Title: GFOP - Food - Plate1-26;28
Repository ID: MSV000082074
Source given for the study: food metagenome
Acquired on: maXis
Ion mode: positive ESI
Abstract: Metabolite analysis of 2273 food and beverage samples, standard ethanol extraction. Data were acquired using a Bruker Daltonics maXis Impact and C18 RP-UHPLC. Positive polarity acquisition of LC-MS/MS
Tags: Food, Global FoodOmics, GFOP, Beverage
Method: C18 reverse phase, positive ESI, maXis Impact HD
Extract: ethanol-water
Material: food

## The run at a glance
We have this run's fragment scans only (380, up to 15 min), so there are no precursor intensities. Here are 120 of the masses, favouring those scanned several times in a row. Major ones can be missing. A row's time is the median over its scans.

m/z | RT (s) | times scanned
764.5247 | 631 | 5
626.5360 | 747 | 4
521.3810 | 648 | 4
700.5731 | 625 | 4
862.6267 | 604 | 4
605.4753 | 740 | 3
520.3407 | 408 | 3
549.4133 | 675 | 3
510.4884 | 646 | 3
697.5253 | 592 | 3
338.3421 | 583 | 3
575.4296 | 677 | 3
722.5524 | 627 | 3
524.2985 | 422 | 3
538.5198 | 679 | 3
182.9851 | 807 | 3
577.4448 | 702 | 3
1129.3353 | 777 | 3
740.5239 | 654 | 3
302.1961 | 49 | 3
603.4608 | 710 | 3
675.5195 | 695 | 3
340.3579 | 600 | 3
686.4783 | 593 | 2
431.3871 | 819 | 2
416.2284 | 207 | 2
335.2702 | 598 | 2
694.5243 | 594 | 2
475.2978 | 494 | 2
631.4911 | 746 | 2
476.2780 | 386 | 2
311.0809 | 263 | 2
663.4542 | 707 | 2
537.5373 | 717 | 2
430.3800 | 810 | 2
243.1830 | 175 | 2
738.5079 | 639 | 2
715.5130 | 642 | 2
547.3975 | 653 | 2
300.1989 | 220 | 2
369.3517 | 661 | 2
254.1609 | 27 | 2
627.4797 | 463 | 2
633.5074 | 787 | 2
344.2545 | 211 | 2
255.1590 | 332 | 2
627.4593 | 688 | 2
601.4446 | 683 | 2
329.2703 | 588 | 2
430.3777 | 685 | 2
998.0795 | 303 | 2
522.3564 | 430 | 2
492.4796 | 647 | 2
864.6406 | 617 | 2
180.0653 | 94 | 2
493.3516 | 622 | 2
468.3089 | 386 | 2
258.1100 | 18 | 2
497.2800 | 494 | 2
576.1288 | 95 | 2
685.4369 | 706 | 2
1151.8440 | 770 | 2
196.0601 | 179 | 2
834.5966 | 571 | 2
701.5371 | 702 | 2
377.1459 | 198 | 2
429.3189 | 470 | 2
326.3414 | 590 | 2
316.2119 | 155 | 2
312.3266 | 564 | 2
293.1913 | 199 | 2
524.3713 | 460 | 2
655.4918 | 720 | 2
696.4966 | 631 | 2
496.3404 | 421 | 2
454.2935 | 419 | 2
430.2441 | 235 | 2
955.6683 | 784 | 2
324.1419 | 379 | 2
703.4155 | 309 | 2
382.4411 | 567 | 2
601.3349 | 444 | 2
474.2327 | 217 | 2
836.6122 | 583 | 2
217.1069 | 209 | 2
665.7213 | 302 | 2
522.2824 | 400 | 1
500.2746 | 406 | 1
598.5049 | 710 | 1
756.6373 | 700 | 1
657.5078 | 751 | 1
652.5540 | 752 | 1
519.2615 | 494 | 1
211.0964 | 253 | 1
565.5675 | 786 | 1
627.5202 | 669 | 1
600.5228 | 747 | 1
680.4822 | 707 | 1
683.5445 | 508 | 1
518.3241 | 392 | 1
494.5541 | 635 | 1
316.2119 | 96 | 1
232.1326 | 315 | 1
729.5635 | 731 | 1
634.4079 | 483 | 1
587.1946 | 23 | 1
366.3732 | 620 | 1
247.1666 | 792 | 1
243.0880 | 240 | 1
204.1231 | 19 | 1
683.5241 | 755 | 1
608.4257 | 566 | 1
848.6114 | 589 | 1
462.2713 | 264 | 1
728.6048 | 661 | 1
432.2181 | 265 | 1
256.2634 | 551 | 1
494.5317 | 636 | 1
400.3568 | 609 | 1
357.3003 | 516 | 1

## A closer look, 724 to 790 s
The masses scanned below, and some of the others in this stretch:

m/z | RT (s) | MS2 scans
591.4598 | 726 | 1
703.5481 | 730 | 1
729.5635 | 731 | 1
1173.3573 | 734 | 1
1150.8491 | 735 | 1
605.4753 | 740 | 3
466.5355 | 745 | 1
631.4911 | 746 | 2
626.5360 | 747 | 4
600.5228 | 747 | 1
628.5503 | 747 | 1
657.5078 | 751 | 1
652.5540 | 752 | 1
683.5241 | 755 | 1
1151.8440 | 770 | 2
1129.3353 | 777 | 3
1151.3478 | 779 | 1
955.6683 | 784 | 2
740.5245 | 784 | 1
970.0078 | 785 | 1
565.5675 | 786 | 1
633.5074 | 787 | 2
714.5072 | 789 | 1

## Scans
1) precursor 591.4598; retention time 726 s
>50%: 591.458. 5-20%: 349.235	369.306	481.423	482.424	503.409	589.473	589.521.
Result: Best ion formula, uncertain: C34H64NaO6+.

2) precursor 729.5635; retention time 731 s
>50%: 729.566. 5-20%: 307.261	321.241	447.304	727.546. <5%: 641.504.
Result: Best ion formula, uncertain: C43H78NaO7+. A better scan would help confirm this.

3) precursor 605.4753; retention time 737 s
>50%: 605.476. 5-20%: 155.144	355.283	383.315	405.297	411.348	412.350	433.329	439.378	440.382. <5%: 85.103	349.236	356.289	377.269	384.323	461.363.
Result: C35H66NaO6+; most likely C35H66O6 as [M+Na]+. No structure assigned. Estimated probability 0.91. Likely class: Glycerolipids. A better scan would help confirm this.
Assigned peaks:
- 605.476: precursor
- 433.329: C25H46NaO4+
- 411.348: C25H47O4+
- 405.297: C23H42NaO4+
- 383.315: C23H43O4+
- 349.236: C19H34NaO4+
- 155.144: C10H19O+

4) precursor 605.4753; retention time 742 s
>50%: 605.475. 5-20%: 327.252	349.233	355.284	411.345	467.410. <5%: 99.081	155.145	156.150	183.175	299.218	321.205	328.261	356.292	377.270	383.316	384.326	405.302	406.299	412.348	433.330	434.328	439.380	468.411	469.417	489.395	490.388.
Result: C35H66NaO6+; most likely C35H66O6 as [M+Na]+. No structure assigned. Estimated probability 0.98. Likely class: Glycerolipids.
Assigned peaks:
- 605.475: precursor
- 467.410: C29H55O4+
- 439.380: C27H51O4+
- 433.330: C25H46NaO4+
- 411.345: C23H48NaO4+
- 383.316: C23H43O4+
- 321.205: C17H30NaO4+
- 299.218: C15H32NaO4+
- 183.175: C12H23O+
- 99.081: C6H11O+

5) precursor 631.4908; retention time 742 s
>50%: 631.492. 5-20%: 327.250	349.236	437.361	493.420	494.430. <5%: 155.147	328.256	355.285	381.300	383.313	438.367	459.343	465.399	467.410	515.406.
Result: The ion is C37H68NaO6+. Estimated probability 0.96. Likely class: Glycerolipids.
Assigned peaks:
- 631.492: precursor
- 515.406: C31H56NaO4+
- 459.343: C27H48NaO4+
- 383.313: C21H44NaO4+
- 381.300: C23H41O4+
- 355.285: C21H39O4+
- 349.236: C19H34NaO4+
- 327.250: C17H36NaO4+

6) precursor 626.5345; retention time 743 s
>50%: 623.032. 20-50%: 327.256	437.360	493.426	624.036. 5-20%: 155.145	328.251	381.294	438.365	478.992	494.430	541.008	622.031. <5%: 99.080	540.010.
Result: Best ion formula, uncertain: C37H72NO6+. A better scan would help confirm this. Much of the strong signal is not assigned to this ion.

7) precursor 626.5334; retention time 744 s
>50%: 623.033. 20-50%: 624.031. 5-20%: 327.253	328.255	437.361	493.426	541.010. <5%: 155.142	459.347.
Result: Best ion formula, uncertain: C37H72NO6+. A better scan would help confirm this. Much of the strong signal is not assigned to this ion.

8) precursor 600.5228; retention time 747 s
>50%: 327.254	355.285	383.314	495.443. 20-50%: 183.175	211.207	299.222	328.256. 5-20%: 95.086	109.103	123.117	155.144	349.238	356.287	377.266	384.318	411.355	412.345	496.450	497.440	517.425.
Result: C35H70NO6+; most likely C35H66O6 as [M+NH4]+. No structure assigned. Estimated probability 0.97. Likely class: Glycerolipids.
Assigned peaks:
- 496.450: C34H58NO+
- 495.443: C31H59O4+
- 355.285: C21H39O4+
- 327.254: C19H35O4+
- 299.222: C17H31O4+
- 183.175: C12H23O+
- 155.144: C10H19O+
- 123.117: C9H15+
- 95.086: C7H11+

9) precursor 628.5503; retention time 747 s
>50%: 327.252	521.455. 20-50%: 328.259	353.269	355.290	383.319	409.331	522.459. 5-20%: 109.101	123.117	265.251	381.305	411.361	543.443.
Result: Small ions: 123.117 C9H15+, 109.101 C8H13+.

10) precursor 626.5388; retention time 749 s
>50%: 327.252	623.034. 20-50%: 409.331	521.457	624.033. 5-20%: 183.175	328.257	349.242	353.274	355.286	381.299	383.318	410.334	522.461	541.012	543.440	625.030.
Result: The ion is C37H72NO6+.

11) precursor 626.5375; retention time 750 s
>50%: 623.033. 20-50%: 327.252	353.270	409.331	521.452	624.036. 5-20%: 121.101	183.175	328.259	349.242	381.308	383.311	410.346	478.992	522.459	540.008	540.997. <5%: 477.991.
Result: The ion is C37H72NO6+. Much of the strong signal is not assigned to this ion.

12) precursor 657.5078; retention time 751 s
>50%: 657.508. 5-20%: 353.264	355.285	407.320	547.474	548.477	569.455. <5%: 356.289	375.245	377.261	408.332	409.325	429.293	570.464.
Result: The ion is C39H70NaO6+. A better scan would help confirm this.

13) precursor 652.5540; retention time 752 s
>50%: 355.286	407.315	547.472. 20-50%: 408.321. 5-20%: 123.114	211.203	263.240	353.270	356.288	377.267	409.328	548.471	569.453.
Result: Best ion formula, uncertain: C39H74NO6+.
Assigned peaks:
- 547.472: C35H63O4+
- 407.315: C25H43O4+
- 355.286: C21H39O4+
- 353.270: C21H37O4+

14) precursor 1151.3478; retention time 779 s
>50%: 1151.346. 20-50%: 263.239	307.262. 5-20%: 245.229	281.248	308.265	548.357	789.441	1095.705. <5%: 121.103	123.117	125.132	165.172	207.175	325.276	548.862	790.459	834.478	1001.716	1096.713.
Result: Small ions: 125.132 C9H17+, 123.117 C9H15+.

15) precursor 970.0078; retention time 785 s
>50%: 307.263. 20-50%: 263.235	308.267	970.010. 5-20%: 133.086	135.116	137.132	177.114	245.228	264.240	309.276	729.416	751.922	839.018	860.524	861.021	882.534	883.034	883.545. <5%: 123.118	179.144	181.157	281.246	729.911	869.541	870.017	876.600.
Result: Small ions: 137.132 C10H17+, 135.116 C10H15+, 133.086 C6H13O3+.

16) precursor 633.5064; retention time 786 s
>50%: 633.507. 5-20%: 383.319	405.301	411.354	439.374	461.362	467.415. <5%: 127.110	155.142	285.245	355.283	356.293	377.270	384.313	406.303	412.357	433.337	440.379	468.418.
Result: The ion is C37H70NaO6+. A better scan would help confirm this.

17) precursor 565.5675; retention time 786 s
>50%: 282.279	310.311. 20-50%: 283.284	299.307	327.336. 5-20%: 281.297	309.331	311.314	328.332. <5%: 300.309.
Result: [M+H]+ of C36H72N2O2; probably N-[2-(hexadecanoylamino)ethyl]octadecanamide, CCCCCCCCCCCCCCCCCC(=O)NCCNC(=O)CCCCCCCCCCCCCCC or a near isomer. Estimated probability 0.73. Likely class: Fatty Acyls.
Assigned peaks:
- 327.336: C20H43N2O+
- 310.311: C20H40NO+
- 299.307: C18H39N2O+
- 282.279: C18H36NO+

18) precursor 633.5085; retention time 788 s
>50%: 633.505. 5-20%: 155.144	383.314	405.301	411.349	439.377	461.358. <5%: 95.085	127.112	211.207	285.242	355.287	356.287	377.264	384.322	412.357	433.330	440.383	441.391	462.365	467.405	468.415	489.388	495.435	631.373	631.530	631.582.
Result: Best ion formula, uncertain: C37H70NaO6+.

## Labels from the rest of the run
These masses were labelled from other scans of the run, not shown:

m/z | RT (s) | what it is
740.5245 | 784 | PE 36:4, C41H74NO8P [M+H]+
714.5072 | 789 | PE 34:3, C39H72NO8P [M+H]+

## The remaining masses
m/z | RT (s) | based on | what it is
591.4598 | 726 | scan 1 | tentatively C34H64NaO6+
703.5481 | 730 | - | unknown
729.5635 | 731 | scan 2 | tentatively C43H78NaO7+
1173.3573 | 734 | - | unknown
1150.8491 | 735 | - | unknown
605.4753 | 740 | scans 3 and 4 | probably C35H66O6 [M+Na]+
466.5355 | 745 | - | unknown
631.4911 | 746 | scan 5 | C37H68NaO6+
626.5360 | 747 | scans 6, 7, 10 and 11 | tentatively C37H72NO6+ (the spectrum may be mixed)
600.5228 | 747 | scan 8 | probably C35H66O6 [M+NH4]+
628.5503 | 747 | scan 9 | unknown
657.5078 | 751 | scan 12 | probably C39H70NaO6+
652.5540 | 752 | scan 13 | tentatively C39H74NO6+
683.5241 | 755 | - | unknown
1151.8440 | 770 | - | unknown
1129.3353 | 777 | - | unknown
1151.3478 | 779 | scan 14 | unknown
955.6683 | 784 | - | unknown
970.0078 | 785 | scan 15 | unknown
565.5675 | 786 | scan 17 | likely N-[2-(hexadecanoylamino)ethyl]octadecanamide or an isomer, C36H72N2O2 [M+H]+, usually a lab contaminant
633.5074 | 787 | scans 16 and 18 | probably C37H70NaO6+